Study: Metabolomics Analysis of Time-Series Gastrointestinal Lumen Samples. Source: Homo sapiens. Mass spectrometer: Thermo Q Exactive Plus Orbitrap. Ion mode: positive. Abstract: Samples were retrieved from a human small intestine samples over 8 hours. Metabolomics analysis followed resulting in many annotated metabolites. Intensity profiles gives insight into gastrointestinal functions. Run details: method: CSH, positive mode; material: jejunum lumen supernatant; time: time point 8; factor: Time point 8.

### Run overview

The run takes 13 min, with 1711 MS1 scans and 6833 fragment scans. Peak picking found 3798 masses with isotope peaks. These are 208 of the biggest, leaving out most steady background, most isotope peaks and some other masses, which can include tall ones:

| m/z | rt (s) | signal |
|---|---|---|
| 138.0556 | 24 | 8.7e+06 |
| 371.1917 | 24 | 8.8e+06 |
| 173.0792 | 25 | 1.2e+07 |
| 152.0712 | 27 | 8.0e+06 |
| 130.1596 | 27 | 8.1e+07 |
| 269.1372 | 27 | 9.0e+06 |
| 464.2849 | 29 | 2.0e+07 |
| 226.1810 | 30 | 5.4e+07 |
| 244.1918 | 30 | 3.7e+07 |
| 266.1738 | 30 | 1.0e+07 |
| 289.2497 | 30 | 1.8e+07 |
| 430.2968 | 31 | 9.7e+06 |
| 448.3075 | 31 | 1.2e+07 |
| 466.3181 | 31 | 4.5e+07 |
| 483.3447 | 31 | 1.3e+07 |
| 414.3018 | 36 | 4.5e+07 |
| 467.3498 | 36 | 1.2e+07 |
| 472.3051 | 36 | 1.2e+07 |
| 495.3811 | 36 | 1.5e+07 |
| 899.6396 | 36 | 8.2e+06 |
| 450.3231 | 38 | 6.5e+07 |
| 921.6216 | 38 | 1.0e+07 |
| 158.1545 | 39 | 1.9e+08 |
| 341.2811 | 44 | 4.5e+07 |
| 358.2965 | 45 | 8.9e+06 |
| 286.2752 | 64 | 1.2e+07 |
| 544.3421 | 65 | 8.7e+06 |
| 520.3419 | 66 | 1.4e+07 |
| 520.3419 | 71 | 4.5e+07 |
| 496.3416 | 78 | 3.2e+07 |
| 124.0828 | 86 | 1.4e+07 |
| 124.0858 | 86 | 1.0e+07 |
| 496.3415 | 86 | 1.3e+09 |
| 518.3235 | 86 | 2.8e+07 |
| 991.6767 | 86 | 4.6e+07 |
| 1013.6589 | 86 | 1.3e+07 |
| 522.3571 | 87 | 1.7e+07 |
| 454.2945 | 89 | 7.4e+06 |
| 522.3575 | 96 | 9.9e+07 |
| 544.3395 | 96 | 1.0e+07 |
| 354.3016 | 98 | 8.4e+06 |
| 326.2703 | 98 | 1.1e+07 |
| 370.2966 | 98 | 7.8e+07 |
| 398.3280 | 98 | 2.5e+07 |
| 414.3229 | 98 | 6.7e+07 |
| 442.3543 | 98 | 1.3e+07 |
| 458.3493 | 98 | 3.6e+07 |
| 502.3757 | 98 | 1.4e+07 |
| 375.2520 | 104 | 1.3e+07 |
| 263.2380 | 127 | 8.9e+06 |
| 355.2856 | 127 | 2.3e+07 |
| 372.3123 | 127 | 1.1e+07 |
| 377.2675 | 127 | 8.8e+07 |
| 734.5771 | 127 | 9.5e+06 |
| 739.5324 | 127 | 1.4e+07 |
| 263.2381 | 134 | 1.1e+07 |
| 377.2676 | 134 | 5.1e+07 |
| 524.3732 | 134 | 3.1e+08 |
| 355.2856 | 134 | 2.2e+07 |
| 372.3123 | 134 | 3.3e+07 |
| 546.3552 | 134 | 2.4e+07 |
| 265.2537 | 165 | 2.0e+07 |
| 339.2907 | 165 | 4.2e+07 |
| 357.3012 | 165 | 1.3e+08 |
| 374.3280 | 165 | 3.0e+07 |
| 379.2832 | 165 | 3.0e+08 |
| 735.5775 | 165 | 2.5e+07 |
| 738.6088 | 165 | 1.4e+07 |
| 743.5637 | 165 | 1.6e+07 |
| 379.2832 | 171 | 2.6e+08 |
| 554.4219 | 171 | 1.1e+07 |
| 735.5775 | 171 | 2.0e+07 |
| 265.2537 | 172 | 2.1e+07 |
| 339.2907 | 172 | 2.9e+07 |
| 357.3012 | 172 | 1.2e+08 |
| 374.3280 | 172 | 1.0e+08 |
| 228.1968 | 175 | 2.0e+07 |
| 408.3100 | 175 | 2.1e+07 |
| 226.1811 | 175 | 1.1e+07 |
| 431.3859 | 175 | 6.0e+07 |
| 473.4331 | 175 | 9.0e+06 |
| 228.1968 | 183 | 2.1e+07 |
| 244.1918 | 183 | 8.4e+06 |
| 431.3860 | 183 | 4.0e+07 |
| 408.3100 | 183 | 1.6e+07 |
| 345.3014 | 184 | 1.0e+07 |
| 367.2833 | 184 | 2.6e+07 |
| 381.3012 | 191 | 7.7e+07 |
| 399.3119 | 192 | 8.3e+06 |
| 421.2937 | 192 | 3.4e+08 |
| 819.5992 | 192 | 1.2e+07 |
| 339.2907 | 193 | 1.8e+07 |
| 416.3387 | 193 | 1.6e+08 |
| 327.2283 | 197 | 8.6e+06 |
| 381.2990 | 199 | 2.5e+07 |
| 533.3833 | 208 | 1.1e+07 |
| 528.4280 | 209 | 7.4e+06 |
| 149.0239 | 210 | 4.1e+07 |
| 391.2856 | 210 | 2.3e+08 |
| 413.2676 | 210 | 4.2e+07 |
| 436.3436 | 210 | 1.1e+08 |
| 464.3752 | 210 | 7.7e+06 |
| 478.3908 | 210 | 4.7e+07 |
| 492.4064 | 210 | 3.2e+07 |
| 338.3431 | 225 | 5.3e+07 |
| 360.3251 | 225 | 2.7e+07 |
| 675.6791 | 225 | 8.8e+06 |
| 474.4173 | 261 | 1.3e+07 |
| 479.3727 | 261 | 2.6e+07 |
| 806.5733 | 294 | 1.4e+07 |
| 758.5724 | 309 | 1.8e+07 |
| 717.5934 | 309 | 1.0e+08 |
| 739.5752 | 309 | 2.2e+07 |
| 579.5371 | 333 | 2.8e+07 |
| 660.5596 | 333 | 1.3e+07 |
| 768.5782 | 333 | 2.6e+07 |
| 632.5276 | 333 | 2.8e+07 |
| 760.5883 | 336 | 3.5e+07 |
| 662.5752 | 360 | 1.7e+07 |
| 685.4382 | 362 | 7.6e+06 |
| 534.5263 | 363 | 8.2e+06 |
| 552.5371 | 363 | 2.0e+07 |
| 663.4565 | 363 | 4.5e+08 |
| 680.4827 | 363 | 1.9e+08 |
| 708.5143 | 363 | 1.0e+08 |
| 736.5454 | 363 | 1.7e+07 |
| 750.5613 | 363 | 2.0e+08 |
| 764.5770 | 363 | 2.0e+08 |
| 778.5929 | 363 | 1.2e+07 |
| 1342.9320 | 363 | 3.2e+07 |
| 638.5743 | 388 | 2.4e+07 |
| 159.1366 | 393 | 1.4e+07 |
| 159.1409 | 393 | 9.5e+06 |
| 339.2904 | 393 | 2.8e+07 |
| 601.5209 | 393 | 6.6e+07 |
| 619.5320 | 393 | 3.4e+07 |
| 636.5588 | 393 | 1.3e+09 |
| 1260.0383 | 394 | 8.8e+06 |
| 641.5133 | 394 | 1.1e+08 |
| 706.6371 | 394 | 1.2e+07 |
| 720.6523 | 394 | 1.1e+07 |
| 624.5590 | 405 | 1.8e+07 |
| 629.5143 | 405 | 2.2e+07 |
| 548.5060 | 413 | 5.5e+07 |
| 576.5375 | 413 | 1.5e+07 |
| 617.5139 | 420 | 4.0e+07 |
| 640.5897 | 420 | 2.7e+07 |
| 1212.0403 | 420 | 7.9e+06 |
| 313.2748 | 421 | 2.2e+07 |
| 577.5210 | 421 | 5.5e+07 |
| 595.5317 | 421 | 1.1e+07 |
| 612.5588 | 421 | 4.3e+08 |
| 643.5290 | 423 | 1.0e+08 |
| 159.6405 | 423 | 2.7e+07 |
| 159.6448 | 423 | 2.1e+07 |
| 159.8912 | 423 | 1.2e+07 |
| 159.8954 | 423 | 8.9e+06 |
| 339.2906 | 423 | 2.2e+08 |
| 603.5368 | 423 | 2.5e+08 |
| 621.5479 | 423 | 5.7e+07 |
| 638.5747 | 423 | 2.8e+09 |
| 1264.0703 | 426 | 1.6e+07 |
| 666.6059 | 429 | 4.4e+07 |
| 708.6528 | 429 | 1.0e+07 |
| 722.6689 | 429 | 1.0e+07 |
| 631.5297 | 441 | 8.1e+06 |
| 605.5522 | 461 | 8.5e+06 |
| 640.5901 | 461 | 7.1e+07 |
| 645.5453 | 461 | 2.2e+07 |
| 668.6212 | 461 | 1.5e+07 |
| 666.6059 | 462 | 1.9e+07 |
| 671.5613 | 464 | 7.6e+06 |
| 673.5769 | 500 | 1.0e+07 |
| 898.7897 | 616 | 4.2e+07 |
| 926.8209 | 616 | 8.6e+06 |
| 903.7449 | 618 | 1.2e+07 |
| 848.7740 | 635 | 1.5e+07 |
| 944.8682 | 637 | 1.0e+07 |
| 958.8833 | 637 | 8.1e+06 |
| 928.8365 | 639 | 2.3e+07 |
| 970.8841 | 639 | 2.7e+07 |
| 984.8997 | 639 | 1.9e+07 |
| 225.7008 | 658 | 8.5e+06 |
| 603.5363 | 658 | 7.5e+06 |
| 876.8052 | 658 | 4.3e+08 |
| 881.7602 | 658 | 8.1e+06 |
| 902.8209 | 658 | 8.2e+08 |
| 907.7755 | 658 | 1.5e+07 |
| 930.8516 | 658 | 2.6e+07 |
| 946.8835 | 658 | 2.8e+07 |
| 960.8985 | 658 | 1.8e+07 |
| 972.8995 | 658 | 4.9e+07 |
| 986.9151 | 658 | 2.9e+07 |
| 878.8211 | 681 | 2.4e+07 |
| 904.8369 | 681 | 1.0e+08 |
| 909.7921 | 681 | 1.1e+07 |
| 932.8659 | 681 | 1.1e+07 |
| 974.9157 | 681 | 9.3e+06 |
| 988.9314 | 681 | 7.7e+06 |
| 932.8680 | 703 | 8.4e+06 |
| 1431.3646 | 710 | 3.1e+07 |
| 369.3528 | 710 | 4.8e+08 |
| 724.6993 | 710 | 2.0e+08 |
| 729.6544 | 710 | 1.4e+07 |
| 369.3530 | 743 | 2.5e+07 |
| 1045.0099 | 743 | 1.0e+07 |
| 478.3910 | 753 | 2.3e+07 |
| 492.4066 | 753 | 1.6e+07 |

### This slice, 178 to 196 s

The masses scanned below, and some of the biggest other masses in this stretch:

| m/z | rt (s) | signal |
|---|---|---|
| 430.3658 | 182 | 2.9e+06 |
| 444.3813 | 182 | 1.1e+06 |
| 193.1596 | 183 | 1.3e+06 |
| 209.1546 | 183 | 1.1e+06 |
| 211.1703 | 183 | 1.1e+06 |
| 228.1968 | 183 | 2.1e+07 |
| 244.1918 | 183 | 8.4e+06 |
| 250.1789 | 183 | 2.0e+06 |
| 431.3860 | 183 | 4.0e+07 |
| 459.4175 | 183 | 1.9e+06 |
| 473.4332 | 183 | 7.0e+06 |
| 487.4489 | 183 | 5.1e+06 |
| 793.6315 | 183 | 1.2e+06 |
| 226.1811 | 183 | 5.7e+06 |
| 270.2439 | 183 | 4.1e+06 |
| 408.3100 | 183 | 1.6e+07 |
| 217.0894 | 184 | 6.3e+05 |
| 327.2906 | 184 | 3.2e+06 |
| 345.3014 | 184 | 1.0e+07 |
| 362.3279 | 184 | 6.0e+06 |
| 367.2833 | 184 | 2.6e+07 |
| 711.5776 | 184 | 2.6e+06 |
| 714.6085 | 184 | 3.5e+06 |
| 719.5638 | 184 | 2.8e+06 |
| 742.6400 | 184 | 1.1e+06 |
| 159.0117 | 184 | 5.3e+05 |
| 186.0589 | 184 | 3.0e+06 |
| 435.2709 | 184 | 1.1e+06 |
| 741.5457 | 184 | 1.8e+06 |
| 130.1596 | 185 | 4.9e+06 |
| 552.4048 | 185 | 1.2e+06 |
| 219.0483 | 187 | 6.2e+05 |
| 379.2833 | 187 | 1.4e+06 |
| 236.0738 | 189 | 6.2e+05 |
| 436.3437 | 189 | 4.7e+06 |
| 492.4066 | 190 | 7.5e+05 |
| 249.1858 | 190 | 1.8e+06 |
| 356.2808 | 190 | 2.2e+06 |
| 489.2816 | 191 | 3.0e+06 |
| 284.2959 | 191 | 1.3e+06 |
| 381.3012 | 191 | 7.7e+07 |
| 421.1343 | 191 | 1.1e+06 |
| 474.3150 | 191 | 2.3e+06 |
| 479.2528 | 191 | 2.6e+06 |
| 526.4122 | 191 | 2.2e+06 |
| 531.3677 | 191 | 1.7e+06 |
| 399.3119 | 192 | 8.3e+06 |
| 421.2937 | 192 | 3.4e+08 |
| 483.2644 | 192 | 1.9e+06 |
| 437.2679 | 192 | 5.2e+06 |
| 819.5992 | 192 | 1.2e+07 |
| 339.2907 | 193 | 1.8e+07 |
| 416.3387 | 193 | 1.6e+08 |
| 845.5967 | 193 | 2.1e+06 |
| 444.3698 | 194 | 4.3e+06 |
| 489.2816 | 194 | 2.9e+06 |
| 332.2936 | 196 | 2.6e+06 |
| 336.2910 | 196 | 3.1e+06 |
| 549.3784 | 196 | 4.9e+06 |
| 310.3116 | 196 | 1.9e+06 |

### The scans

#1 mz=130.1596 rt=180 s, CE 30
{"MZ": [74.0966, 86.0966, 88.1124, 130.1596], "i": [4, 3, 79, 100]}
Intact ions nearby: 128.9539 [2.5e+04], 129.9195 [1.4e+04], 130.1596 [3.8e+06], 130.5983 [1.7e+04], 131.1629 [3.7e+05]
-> Ion formula C8H20N+; adduct and structure open. (p = 1.00)

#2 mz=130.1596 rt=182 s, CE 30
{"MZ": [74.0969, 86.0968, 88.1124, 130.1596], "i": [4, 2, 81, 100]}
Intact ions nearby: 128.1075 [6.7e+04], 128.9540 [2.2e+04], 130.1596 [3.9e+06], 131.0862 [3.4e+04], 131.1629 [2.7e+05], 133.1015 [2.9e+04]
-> Ion formula C8H20N+; adduct and structure open. (p = 1.00)

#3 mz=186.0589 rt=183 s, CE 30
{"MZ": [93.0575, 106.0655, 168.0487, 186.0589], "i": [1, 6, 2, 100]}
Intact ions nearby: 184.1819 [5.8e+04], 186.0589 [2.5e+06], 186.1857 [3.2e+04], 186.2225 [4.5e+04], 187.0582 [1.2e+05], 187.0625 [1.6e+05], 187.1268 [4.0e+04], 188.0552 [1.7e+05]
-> Mass differences fit H2O to 168.0487. Ion formula probably C8H12NO2S+. This spectrum alone may not be enough to confirm it. (p = 0.82)

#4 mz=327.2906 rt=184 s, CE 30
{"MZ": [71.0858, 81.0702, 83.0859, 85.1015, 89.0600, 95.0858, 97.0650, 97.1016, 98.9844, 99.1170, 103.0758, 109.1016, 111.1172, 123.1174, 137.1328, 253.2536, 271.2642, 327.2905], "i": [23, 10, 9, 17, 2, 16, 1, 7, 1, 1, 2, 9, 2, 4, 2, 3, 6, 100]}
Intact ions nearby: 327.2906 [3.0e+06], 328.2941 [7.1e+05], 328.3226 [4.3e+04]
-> Ion formula C20H39O3+; adduct and structure open. (p = 0.99)

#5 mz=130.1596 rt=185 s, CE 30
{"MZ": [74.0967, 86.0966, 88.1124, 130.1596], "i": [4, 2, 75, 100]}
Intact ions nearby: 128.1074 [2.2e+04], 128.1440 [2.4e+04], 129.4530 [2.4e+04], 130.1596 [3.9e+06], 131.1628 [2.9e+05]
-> Ion formula C8H20N+; adduct and structure open. (p = 1.00)

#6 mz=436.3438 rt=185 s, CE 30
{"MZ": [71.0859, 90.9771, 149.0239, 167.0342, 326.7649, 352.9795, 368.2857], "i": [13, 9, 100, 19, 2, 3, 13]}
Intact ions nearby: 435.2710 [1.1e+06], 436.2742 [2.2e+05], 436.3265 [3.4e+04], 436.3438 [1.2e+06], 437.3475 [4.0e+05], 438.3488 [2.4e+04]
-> Likely formula C26H42O4 ([M+NH4]+, ion C26H46NO4+). (p = 0.92). Likely class: Benzene and substituted derivatives.
Structure candidates for C26H42O4 [M+NH4]+, most likely first:
0.11 Dinonyl phthalate, CCCCCCCCCOC(=O)c1ccccc1C(=O)OCCCCCCCCC
0.05 Octyl decyl phthalate, CCCCCCCCCCOC(=O)c1ccccc1C(=O)OCCCCCCCC
0.04 1-O-heptyl 2-O-undecyl benzene-1,2-dicarboxylate, CCCCCCCCCCCOC(=O)c1ccccc1C(=O)OCCCCCCC
0.03 bis(2-ethylheptyl) benzene-1,2-dicarboxylate, CCCCCC(CC)COC(=O)c1ccccc1C(=O)OCC(CC)CCCCC
0.77 other

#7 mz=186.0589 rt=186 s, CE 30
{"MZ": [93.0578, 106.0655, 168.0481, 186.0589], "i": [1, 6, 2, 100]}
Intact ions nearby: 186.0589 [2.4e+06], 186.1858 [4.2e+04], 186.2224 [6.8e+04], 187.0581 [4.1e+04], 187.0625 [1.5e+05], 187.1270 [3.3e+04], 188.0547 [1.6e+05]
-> Mass differences fit H2O to 168.0481. Ion formula probably C8H12NO2S+. This spectrum alone may not be enough to confirm it. (p = 0.79)

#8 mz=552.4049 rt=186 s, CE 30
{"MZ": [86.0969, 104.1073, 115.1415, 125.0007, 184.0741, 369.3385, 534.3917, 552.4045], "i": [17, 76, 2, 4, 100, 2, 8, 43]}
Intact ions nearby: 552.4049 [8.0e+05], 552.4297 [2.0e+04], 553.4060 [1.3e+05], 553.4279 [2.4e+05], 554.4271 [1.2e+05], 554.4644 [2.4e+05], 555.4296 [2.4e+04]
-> Fragments are those of a lysophosphatidylcholine. Mass fits LPC 20:0, C28H58NO7P, as [M+H]+.

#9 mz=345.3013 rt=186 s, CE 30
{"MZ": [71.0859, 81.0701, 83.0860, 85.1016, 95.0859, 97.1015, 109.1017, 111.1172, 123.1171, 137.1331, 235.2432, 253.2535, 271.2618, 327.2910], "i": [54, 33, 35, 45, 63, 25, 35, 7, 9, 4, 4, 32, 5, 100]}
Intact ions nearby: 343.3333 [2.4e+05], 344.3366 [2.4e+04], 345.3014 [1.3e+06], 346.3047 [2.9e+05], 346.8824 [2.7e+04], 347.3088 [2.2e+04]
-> Mass differences fit H2O to 327.2910. Probably MG 17:0, C20H40O4, as [M+H]+. (p = 0.77)

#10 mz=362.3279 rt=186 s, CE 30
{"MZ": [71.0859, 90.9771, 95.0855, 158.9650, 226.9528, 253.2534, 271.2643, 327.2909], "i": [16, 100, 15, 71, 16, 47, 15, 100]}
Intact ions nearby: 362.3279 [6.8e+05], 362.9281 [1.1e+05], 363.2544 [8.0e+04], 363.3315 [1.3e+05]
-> Comes out with scan 9, and together they fit one molecule, C20H40O4, as [M+H]+ there and [M+NH4]+ here. The ion is then C20H44NO4+.

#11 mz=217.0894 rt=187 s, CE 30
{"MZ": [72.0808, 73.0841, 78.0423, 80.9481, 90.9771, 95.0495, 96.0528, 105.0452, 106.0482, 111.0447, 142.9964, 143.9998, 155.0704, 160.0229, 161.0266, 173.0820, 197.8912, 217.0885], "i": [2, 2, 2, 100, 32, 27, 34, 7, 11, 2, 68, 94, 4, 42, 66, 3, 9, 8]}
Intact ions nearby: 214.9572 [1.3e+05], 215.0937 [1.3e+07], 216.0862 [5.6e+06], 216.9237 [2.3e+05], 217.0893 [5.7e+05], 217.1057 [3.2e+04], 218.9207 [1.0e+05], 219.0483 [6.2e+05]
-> Mass differences fit C4H8 to 161.0266. Fragments with one fitting formula: 95.0495 C6H7O+.

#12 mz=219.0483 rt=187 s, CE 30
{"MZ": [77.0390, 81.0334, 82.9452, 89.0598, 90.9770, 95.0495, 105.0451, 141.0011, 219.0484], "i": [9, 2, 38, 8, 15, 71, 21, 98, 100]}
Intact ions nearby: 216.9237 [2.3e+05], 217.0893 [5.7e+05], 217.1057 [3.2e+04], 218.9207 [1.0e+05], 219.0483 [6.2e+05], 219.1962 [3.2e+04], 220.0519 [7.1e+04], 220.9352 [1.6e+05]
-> Mass differences fit C6H6 to 141.0011. [M+H]+ of C12H10O2S, probably Diphenylsulfone, O=S(=O)(c1ccccc1)c1ccccc1. (p = 0.87). Likely class: Benzene and substituted derivatives.
Structure candidates for C12H10O2S [M+H]+, most likely first:
0.87 Diphenylsulfone, O=S(=O)(c1ccccc1)c1ccccc1
0.13 other

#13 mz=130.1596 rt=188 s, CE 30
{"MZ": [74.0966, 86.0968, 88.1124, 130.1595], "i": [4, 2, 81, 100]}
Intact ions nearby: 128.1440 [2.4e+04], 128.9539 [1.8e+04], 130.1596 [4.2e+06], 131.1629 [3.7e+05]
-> Ion formula C8H20N+; adduct and structure open. (p = 1.00)

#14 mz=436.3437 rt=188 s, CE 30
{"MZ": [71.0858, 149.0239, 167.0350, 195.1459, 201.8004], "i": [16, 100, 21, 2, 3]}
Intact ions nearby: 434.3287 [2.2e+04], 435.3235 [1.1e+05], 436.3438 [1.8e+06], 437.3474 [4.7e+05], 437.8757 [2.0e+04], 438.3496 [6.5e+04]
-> Likely formula C26H42O4 ([M+NH4]+, ion C26H46NO4+). (p = 0.93). Likely class: Benzene and substituted derivatives.
Structure candidates for C26H42O4 [M+NH4]+, most likely first:
0.11 Dinonyl phthalate, CCCCCCCCCOC(=O)c1ccccc1C(=O)OCCCCCCCCC
0.05 Octyl decyl phthalate, CCCCCCCCCCOC(=O)c1ccccc1C(=O)OCCCCCCCC
0.04 1-O-heptyl 2-O-undecyl benzene-1,2-dicarboxylate, CCCCCCCCCCCOC(=O)c1ccccc1C(=O)OCCCCCCC
0.03 bis(2-ethylheptyl) benzene-1,2-dicarboxylate, CCCCCC(CC)COC(=O)c1ccccc1C(=O)OCC(CC)CCCCC
0.77 other

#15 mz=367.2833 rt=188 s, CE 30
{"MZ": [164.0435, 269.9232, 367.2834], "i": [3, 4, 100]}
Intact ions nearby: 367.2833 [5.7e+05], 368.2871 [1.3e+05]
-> Appears at about the same time as scan 9, and together they fit one molecule, C20H40O4, as [M+H]+ there and [M+Na]+ here. So this ion is probably C20H40NaO4+.

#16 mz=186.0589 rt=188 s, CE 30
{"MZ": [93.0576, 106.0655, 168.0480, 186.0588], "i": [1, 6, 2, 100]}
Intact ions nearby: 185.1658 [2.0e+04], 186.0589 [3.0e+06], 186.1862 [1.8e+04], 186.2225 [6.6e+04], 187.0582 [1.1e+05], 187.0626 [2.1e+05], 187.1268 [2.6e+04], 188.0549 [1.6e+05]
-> Mass differences fit H2O to 168.0480. Ion formula probably C8H12NO2S+. This spectrum alone may not be enough to confirm it. (p = 0.82)

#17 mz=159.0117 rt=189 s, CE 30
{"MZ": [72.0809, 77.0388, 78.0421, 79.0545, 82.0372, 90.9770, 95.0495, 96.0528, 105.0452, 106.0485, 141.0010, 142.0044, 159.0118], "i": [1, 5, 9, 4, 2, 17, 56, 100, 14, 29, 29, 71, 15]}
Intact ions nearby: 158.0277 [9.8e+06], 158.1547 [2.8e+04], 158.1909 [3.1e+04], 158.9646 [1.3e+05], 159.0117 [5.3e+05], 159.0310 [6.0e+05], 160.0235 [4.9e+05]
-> Ion formula C6H7O3S+; adduct and structure open. Much of the strong signal is not assigned to this ion. The spectrum may be mixed.

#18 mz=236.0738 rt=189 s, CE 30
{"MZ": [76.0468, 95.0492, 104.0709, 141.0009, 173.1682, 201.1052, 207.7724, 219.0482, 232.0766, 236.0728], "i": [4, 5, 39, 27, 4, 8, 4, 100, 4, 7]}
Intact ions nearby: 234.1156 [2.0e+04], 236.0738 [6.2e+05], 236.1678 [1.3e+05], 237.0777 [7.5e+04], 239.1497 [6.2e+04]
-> Mass differences fit NH3 to 219.0482. Fragments with one fitting formula: 104.0709 C4H10NO2+.

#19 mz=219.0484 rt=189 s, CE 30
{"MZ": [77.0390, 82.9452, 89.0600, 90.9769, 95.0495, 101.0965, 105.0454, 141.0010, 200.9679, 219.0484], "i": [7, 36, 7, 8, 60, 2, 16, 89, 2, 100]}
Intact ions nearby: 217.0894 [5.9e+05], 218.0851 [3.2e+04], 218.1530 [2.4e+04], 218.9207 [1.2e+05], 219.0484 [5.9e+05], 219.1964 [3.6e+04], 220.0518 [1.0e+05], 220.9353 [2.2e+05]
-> Mass differences fit C6H6 to 141.0010. [M+H]+ of C12H10O2S, probably Diphenylsulfone, O=S(=O)(c1ccccc1)c1ccccc1. (p = 0.87).
Structure candidates for C12H10O2S [M+H]+, most likely first:
0.87 Diphenylsulfone, O=S(=O)(c1ccccc1)c1ccccc1
0.13 other

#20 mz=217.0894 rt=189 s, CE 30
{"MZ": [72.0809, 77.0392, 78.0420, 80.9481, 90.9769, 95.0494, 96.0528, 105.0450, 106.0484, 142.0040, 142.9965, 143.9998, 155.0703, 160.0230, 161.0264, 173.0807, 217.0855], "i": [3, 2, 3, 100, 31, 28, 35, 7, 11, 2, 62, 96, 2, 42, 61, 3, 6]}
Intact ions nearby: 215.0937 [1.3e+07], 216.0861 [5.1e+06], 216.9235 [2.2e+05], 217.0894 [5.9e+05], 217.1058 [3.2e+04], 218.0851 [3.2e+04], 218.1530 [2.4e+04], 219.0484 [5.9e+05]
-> Mass differences fit C4H8 to 161.0264. Fragments with one fitting formula: 95.0494 C6H7O+.

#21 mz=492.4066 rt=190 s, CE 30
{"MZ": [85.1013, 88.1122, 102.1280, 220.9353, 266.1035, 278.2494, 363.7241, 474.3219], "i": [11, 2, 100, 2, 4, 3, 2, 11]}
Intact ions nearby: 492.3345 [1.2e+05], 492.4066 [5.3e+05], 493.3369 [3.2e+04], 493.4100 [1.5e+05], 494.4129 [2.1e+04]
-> Ion formula probably C30H54NO4+. (p = 0.66)

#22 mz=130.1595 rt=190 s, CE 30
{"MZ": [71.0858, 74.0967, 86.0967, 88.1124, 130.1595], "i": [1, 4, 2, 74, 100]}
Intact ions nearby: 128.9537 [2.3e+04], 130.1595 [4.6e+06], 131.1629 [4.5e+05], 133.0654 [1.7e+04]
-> Ion formula C8H20N+; adduct and structure open. (p = 1.00)

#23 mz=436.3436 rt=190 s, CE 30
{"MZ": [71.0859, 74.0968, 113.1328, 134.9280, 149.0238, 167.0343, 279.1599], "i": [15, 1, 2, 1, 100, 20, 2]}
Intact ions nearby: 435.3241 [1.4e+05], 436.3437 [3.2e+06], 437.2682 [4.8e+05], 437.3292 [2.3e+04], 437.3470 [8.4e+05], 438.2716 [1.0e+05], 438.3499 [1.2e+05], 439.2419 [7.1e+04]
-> Likely formula C26H42O4 ([M+NH4]+, ion C26H46NO4+). (p = 0.93).
Structure candidates for C26H42O4 [M+NH4]+, most likely first:
0.11 Dinonyl phthalate, CCCCCCCCCOC(=O)c1ccccc1C(=O)OCCCCCCCCC
0.05 Octyl decyl phthalate, CCCCCCCCCCOC(=O)c1ccccc1C(=O)OCCCCCCCC
0.04 1-O-heptyl 2-O-undecyl benzene-1,2-dicarboxylate, CCCCCCCCCCCOC(=O)c1ccccc1C(=O)OCCCCCCC
0.03 bis(2-ethylheptyl) benzene-1,2-dicarboxylate, CCCCCC(CC)COC(=O)c1ccccc1C(=O)OCC(CC)CCCCC
0.77 other

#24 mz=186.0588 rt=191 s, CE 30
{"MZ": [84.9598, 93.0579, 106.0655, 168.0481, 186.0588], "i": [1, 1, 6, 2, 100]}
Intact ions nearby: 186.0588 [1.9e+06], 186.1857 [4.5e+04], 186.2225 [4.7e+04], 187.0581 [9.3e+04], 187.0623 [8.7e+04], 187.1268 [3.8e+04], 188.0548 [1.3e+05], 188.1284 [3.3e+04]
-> Mass differences fit H2O to 168.0481. Ion formula probably C8H12NO2S+. This spectrum alone may not be enough to confirm it. (p = 0.75)

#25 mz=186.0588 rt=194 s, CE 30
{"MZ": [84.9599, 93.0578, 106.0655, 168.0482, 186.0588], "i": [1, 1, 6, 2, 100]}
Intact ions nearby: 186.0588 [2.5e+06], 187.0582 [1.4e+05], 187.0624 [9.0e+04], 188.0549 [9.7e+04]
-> Mass differences fit H2O to 168.0482. Ion formula probably C8H12NO2S+. (p = 0.62)

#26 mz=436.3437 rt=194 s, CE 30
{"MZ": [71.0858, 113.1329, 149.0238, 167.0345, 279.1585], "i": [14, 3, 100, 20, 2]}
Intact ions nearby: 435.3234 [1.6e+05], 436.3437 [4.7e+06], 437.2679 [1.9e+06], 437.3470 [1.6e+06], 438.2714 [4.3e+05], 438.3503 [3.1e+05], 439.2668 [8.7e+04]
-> Likely formula C26H42O4 ([M+NH4]+, ion C26H46NO4+). (p = 0.93).
Structure candidates for C26H42O4 [M+NH4]+, most likely first:
0.11 Dinonyl phthalate, CCCCCCCCCOC(=O)c1ccccc1C(=O)OCCCCCCCCC
0.05 Octyl decyl phthalate, CCCCCCCCCCOC(=O)c1ccccc1C(=O)OCCCCCCCC
0.04 1-O-heptyl 2-O-undecyl benzene-1,2-dicarboxylate, CCCCCCCCCCCOC(=O)c1ccccc1C(=O)OCCCCCCC
0.03 bis(2-ethylheptyl) benzene-1,2-dicarboxylate, CCCCCC(CC)COC(=O)c1ccccc1C(=O)OCC(CC)CCCCC
0.77 other

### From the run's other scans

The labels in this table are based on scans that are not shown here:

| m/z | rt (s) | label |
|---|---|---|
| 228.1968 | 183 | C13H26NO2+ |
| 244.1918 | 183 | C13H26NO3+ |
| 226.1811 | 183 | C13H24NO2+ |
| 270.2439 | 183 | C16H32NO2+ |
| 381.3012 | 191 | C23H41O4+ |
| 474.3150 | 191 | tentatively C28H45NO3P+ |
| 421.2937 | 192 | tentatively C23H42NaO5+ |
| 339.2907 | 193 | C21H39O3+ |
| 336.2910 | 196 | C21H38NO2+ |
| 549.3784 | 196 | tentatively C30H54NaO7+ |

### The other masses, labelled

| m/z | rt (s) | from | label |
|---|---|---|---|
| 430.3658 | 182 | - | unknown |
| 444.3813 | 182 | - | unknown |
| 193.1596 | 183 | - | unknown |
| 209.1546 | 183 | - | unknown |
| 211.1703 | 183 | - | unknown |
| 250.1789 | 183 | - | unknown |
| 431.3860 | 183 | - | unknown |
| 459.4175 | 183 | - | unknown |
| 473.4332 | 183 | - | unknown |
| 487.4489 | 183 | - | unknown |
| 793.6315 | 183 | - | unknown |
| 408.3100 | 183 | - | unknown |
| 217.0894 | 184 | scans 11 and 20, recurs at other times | unknown (perhaps background, or a peak's tail) |
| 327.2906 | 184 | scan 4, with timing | probably [M+H-H2O]+ of the molecule that gives 345.3014 (likely MG 17:0) |
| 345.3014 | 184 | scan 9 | likely MG 17:0, C20H40O4 [M+H]+ |
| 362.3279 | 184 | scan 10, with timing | probably [M+NH4]+ of the molecule that gives 345.3014 (likely MG 17:0) |
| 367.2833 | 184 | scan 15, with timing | probably [M+Na]+ of the molecule that gives 345.3014 (likely MG 17:0) |
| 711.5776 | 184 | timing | probably [2M+Na]+ of the molecule that gives 345.3014 (likely MG 17:0) |
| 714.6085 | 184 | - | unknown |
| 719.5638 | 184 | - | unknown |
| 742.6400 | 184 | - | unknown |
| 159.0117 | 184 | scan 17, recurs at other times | probably C6H7O3S+ (the spectrum may be mixed) (perhaps background, or a peak's tail) |
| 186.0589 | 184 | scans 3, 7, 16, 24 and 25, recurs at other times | tentatively C8H12NO2S+ (perhaps background, or a peak's tail) |
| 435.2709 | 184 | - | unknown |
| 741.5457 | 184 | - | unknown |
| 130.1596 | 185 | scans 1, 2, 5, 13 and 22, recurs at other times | C8H20N+ (perhaps background, or a peak's tail) |
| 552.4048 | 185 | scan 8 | LPC 20:0, C28H58NO7P [M+H]+ |
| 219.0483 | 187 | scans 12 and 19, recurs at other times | likely Diphenylsulfone, C12H10O2S [M+H]+, usually a lab contaminant (perhaps background, or a peak's tail) |
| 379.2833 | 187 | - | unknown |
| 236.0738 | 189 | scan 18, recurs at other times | unknown (perhaps background, or a peak's tail) |
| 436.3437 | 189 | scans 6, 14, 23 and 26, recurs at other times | probably C26H42O4 [M+NH4]+ (perhaps background, or a peak's tail) |
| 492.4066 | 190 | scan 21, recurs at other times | tentatively C30H54NO4+ (perhaps background, or a peak's tail) |
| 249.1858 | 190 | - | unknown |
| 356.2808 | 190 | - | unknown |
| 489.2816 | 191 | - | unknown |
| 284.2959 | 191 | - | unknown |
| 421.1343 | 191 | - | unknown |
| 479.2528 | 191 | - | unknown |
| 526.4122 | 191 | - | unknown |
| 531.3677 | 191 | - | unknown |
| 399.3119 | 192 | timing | probably [M+H]+ of the molecule that gives 421.2937 (tentatively C23H42O5) |
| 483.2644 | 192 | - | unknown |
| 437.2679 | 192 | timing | probably [M+K]+ of the molecule that gives 421.2937 (tentatively C23H42O5) |
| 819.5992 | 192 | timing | probably [2M+Na]+ of the molecule that gives 421.2937 (tentatively C23H42O5) |
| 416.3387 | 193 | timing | probably [M+NH4]+ of the molecule that gives 421.2937 (tentatively C23H42O5) |
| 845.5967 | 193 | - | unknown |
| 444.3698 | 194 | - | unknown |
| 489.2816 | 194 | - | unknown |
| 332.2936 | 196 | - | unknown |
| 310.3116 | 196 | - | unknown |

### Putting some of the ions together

- At 184 s, 5 masses probably come from one molecule, likely MG 17:0 (C20H40O4): 345.3014 [M+H]+, 367.2833 [M+Na]+, 362.3279 [M+NH4]+, 327.2906 [M+H-H2O]+ and 711.5776 [2M+Na]+.
- At 192 s, 5 masses probably come from one molecule, C23H42O5: 421.2937 [M+Na]+, 399.3119 [M+H]+, 416.3387 [M+NH4]+, 437.2679 [M+K]+ and 819.5992 [2M+Na]+.